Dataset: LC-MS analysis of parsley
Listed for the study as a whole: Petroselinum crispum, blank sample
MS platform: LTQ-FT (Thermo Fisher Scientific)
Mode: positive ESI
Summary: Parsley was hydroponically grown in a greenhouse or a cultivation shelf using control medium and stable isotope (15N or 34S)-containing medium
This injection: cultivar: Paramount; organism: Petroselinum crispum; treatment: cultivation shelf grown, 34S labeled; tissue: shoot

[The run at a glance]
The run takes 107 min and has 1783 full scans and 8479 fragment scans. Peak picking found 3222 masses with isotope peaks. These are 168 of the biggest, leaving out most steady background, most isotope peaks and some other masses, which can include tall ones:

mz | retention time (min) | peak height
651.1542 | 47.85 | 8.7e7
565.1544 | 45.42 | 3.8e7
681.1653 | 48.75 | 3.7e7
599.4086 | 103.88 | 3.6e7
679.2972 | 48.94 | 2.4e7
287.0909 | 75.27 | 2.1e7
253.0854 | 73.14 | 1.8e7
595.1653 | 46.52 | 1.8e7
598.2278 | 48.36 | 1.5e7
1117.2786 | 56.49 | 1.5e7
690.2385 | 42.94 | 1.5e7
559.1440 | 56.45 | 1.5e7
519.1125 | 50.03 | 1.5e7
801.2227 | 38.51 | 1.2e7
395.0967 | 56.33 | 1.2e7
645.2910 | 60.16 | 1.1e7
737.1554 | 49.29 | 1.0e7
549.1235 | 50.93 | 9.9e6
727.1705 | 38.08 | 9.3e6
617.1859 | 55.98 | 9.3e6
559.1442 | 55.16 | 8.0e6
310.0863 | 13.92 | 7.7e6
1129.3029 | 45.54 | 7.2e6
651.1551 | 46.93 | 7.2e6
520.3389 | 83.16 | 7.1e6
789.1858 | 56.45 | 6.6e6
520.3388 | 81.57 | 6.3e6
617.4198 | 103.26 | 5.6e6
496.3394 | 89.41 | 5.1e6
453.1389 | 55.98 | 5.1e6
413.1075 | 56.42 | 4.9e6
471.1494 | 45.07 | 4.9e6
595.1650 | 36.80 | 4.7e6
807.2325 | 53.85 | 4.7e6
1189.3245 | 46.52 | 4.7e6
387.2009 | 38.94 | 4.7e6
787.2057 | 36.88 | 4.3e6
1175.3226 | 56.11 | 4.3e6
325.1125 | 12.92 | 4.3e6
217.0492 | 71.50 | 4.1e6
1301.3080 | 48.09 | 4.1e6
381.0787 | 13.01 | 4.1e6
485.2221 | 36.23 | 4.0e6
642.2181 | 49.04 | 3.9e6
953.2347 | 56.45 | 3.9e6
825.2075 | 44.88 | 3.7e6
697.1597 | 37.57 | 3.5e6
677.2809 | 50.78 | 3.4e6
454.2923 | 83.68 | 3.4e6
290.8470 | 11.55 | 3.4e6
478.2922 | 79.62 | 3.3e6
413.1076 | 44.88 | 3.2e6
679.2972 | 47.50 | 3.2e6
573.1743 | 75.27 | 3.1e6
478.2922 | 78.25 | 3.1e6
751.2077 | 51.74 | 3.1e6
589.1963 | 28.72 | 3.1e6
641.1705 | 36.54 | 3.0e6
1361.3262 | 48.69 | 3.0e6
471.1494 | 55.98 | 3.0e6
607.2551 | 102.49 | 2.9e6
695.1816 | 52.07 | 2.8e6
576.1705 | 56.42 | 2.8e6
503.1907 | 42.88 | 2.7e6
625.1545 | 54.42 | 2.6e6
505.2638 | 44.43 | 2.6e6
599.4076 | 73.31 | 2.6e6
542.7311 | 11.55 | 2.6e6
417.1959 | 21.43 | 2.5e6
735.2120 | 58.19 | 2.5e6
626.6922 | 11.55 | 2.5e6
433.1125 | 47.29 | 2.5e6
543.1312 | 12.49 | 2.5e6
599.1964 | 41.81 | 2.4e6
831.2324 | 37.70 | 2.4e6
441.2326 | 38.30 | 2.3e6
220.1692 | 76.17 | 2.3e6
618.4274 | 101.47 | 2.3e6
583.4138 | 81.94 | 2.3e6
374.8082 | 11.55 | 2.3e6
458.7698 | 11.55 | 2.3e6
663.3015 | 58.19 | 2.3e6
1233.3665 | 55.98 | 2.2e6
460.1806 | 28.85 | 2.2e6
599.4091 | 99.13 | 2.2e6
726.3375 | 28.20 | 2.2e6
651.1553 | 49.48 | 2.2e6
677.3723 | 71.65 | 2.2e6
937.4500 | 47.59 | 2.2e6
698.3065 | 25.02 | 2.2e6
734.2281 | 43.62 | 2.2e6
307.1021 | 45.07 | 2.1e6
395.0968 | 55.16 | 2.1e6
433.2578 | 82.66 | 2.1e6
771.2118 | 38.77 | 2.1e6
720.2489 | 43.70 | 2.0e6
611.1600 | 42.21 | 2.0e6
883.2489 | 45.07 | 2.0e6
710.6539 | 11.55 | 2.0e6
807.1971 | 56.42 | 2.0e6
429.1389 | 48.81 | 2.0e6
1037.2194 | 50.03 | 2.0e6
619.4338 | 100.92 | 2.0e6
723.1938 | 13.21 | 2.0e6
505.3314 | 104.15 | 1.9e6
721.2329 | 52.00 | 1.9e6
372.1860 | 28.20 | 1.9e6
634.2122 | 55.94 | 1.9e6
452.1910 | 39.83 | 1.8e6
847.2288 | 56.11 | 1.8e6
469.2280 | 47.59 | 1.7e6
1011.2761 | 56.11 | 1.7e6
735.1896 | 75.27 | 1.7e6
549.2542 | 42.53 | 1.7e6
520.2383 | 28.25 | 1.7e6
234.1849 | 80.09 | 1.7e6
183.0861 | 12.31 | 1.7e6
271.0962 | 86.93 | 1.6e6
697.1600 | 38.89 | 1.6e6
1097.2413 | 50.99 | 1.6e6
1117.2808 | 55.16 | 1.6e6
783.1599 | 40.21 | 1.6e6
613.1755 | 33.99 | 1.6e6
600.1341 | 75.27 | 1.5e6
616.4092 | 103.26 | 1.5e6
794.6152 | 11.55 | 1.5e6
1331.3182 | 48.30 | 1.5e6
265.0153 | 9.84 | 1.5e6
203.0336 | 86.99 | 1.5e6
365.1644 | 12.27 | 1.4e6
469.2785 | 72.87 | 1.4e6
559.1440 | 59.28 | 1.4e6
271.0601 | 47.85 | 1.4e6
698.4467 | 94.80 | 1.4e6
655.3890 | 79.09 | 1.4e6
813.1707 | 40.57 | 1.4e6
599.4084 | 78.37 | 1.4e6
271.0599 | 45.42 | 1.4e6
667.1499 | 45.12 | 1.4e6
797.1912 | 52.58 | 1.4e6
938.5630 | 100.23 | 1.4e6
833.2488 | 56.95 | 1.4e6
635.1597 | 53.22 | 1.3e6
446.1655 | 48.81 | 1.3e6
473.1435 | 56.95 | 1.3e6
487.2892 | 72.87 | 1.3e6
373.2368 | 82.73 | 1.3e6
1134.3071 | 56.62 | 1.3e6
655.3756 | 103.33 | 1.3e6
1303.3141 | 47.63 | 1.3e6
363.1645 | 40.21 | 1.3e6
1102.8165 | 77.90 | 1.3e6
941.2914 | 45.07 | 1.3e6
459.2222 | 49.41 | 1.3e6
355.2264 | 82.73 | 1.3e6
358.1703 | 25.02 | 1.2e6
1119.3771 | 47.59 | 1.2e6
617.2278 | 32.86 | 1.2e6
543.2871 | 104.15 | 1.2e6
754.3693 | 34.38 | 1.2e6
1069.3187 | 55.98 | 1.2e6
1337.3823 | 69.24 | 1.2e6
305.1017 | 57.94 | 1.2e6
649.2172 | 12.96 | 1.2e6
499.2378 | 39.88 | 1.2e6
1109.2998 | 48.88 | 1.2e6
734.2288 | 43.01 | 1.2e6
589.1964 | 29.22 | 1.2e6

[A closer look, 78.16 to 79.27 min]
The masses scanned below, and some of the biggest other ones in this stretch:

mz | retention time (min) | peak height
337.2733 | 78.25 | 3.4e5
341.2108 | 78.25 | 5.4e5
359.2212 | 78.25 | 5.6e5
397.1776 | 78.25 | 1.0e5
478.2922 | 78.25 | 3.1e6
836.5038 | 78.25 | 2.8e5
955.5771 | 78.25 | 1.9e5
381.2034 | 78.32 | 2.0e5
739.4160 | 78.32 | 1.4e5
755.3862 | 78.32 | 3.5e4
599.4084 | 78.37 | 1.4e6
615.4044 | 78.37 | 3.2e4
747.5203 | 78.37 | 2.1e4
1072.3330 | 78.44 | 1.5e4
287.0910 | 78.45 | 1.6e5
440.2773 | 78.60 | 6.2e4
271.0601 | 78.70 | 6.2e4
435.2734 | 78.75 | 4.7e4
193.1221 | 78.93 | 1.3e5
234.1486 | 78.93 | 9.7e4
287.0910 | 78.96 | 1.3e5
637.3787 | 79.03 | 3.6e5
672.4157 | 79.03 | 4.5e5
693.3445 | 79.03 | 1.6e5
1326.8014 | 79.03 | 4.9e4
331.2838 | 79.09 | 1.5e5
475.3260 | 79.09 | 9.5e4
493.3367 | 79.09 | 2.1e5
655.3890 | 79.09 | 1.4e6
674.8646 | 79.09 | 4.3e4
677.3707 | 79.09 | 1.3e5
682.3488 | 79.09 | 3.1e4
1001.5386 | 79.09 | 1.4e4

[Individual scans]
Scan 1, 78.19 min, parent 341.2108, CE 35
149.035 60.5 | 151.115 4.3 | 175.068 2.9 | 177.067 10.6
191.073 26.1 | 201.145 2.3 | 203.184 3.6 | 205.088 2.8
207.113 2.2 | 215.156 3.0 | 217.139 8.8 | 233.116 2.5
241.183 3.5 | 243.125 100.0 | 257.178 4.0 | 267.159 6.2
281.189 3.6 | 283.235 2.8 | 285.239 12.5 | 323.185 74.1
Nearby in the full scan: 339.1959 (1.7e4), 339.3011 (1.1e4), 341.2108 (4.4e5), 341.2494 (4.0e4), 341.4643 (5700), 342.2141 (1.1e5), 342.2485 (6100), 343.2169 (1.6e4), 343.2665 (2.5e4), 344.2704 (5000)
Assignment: Tentative composition C22H29O3+. Another ion of the same compound would help confirm this. Some main peaks are unassigned, so the spectrum may be mixed.

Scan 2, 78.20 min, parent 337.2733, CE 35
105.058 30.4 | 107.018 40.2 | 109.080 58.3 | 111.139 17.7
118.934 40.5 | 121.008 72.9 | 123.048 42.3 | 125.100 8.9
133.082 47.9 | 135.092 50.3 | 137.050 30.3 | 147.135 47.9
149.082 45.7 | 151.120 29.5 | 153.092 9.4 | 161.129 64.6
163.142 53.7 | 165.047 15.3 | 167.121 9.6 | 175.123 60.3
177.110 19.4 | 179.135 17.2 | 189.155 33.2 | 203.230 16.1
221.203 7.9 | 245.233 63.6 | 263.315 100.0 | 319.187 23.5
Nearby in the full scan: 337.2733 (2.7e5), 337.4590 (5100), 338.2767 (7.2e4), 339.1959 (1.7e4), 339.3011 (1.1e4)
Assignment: Tentative composition C21H37O3+. A better scan would help confirm this. Some main peaks are unassigned, so the spectrum may be mixed.

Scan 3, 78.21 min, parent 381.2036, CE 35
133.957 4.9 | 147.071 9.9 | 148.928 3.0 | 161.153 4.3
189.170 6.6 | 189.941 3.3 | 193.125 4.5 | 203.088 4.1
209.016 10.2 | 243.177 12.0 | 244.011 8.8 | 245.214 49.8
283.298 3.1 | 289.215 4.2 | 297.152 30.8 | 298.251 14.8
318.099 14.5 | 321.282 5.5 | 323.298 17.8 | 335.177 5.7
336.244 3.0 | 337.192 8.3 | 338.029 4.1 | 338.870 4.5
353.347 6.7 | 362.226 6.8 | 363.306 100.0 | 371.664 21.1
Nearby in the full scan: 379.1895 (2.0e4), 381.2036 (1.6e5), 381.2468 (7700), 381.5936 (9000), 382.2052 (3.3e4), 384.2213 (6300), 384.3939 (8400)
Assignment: Tentative composition C22H30NaO4+. Another ion of the same compound would help confirm this. Some main peaks are unassigned, so the spectrum may be mixed.

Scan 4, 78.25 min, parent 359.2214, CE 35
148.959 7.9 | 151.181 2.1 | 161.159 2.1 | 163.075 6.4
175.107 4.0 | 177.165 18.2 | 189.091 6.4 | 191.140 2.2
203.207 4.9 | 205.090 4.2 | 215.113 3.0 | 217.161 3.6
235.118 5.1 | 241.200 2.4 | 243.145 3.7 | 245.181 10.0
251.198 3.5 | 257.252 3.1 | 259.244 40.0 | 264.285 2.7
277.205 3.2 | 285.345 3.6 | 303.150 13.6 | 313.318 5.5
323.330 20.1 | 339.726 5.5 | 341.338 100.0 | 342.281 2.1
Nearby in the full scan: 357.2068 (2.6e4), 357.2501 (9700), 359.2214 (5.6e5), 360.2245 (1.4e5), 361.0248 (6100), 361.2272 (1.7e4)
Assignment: Appears at about the same time as scan 3, and together they fit one molecule, C22H30O4, as [M+Na]+ there and [M+H]+ here. That would make the ion C22H31O4+.

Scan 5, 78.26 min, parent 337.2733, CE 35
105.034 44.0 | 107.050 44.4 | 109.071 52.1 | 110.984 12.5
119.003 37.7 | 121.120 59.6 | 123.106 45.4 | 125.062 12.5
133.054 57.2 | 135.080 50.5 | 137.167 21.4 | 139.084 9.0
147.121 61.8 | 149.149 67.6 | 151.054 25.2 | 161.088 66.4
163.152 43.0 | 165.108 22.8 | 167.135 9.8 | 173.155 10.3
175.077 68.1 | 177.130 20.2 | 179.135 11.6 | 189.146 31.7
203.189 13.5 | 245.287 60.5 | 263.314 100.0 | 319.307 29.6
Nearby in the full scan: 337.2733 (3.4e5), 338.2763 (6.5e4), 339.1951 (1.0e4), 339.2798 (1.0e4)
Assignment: Tentative composition C21H37O3+. Some main peaks are unassigned, so the spectrum may be mixed.

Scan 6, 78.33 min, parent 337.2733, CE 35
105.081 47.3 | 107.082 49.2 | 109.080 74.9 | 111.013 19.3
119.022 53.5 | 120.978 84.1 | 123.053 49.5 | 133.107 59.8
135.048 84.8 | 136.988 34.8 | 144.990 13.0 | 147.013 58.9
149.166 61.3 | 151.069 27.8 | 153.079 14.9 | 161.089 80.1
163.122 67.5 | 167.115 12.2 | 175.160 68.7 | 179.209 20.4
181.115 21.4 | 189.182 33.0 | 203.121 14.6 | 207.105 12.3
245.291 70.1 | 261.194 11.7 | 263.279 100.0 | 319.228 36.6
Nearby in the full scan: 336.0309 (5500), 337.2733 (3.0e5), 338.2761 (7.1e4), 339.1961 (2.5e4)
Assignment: Tentative composition C21H37O3+. A better scan would help confirm this. Some main peaks are unassigned, so the spectrum may be mixed.

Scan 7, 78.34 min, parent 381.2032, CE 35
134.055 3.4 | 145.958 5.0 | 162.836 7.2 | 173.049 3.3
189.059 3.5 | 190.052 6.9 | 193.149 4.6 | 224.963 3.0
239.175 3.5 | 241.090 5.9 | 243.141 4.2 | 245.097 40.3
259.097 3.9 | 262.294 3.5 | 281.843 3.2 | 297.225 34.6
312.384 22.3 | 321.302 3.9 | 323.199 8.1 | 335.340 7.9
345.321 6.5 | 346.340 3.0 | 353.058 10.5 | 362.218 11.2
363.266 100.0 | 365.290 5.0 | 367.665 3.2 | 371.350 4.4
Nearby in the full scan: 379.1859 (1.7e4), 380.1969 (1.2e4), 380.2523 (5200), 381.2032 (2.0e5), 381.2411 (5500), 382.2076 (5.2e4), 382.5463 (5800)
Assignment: Tentative composition C22H30NaO4+. Another ion of the same compound would help confirm this. Some main peaks are unassigned, so the spectrum may be mixed.

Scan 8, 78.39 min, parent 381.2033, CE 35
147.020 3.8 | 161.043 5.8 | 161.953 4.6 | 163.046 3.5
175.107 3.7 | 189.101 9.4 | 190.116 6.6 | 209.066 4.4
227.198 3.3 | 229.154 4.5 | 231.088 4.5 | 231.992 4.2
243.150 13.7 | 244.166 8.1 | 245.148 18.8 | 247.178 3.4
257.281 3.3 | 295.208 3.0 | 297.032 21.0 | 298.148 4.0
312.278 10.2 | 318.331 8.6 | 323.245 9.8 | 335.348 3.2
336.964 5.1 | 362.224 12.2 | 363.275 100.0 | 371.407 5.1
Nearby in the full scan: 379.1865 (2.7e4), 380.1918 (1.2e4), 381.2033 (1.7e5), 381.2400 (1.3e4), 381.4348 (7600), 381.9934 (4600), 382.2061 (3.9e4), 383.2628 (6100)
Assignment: Tentative composition C22H30NaO4+. Another ion of the same compound would help confirm this. Some main peaks are unassigned, so the spectrum may be mixed.

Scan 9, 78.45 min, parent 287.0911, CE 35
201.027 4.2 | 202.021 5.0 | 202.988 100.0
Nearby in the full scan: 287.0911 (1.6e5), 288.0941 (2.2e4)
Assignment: Tentative composition C16H15O5+. A better scan would help confirm this. Some main peaks are unassigned, so the spectrum may be mixed.

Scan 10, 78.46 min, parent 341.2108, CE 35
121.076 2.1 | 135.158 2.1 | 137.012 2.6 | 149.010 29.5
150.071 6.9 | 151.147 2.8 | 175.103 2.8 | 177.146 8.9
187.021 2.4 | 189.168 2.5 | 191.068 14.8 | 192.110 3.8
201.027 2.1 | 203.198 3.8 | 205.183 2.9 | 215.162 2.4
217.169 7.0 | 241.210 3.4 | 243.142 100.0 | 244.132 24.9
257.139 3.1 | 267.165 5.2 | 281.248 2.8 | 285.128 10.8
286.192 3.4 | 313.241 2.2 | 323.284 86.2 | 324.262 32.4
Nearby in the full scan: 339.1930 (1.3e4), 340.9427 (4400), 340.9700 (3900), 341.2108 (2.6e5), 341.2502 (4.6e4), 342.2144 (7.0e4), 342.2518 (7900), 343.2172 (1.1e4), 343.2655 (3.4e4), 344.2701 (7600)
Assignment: Tentative composition C22H29O3+. Another ion of the same compound would help confirm this. Some main peaks are unassigned, so the spectrum may be mixed.

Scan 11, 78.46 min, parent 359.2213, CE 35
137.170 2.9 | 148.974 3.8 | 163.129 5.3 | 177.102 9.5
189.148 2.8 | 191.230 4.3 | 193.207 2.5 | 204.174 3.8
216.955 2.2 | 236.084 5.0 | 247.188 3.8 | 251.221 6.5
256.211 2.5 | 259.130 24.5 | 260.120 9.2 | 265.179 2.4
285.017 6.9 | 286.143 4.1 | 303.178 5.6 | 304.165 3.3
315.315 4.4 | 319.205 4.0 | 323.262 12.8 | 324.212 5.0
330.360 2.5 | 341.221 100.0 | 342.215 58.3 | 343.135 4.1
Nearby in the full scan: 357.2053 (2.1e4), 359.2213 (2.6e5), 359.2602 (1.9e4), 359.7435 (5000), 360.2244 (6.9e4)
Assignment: This mass peaks at the same time as that of scan 3, and together they fit one molecule, C22H30O4, as [M+Na]+ there and [M+H]+ here. The ion is then C22H31O4+.

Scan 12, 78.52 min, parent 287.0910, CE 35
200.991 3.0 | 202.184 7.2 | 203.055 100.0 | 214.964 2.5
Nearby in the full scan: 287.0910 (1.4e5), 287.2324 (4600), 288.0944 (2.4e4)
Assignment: Tentative composition C16H15O5+. A better scan would help confirm this. Some main peaks are unassigned, so the spectrum may be mixed.

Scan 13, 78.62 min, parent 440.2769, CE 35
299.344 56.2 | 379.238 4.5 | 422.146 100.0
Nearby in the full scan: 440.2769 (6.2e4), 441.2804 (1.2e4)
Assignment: Tentative composition C20H43NO7P+. Some main peaks are unassigned, so the spectrum may be mixed.

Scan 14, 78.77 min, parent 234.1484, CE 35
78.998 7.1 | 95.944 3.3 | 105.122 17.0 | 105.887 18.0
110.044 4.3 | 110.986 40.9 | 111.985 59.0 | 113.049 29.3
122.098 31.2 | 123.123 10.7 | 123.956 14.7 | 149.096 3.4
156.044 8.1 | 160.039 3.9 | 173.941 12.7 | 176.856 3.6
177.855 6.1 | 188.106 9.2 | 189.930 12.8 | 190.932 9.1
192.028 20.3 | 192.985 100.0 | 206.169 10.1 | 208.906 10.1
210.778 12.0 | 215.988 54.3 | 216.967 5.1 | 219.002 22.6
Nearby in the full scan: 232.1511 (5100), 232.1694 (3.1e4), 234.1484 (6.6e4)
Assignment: Tentative composition C14H20NO2+. Some main peaks are unassigned, so the spectrum may be mixed.

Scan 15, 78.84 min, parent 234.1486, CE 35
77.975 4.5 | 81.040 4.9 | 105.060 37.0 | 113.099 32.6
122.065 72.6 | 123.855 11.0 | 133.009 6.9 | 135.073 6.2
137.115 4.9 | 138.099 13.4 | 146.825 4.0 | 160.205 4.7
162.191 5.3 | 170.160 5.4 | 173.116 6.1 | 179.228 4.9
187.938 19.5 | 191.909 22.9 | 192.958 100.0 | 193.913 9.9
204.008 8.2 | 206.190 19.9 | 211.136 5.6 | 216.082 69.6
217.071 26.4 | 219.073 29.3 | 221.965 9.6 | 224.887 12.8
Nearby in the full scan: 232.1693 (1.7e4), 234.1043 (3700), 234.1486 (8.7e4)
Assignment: Tentative composition C14H20NO2+. Some main peaks are unassigned, so the spectrum may be mixed.

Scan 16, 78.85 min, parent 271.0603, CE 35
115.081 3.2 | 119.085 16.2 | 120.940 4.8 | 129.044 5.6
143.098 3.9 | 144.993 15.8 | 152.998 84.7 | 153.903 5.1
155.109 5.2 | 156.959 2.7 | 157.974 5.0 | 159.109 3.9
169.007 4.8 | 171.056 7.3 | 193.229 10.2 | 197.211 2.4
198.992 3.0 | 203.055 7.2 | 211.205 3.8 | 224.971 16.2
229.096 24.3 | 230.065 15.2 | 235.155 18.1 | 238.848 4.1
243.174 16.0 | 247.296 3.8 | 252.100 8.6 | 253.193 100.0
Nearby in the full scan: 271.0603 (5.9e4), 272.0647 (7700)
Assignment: No confident match or formula.

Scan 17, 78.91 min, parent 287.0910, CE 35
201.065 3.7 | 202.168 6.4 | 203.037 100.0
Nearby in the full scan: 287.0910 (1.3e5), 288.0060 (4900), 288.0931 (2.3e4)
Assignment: Tentative composition C16H15O5+. A better scan would help confirm this. Some main peaks are unassigned, so the spectrum may be mixed.

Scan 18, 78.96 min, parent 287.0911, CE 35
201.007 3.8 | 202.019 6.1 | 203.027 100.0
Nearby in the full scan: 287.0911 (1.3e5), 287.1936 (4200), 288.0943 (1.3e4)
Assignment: Tentative composition C16H15O5+. A better scan would help confirm this. Some main peaks are unassigned, so the spectrum may be mixed.

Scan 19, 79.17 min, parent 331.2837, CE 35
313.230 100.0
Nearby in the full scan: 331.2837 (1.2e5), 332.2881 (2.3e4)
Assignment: Tentative composition C19H39O4+. A better scan would help confirm this. Some main peaks are unassigned, so the spectrum may be mixed.

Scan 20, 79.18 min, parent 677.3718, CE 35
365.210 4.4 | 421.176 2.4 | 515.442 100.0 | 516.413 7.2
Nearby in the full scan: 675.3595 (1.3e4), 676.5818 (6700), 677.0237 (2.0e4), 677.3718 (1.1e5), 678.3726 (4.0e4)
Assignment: Candidate ion formulas, none certain: C35H60NaO7P2+, score 0.29.

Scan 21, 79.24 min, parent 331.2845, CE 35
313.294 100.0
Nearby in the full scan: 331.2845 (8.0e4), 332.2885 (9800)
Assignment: Tentative composition C19H39O4+. A better scan would help confirm this. Some main peaks are unassigned, so the spectrum may be mixed.

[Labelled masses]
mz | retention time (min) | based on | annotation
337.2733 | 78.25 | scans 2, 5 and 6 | tentatively C21H37O3+ (the spectrum may be mixed)
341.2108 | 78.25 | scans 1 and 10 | tentatively C22H29O3+ (the spectrum may be mixed)
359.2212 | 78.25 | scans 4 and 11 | tentatively C22H31O4+ (the spectrum may be mixed), which with 381.2034, 397.1776 and 739.4160 fits [M+H]+ of C22H30O4
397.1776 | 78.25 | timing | probably [M+K]+ of the molecule that gives 359.2212 (tentatively C22H30O4)
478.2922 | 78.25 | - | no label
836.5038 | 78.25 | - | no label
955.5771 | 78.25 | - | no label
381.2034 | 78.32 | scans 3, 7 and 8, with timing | probably [M+Na]+ of the molecule that gives 359.2212 (tentatively C22H30O4)
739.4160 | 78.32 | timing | probably [2M+Na]+ of the molecule that gives 359.2212 (tentatively C22H30O4)
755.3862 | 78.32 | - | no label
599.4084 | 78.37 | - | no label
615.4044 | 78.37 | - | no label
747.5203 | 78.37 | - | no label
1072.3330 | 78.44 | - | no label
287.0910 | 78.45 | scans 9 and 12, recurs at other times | tentatively C16H15O5+ (the spectrum may be mixed) (perhaps background, or a peak's tail)
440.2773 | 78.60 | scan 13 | tentatively C20H43NO7P+ (the spectrum may be mixed)
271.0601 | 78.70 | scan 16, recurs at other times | no label (perhaps background, or a peak's tail)
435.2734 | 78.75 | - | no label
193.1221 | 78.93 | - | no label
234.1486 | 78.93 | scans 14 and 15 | tentatively C14H20NO2+ (the spectrum may be mixed)
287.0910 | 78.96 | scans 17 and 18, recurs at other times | tentatively C16H15O5+ (the spectrum may be mixed) (perhaps background, or a peak's tail)
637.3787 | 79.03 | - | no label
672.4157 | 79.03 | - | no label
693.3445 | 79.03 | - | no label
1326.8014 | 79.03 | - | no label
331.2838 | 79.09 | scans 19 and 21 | tentatively C19H39O4+ (the spectrum may be mixed)
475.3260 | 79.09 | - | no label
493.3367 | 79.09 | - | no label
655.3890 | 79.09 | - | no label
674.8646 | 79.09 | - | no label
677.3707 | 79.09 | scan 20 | no label
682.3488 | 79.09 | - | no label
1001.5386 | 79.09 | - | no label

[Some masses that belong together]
- At 78.25 min, 4 masses probably come from one molecule, C22H30O4: 359.2212 [M+H]+, 381.2034 [M+Na]+, 397.1776 [M+K]+ and 739.4160 [2M+Na]+.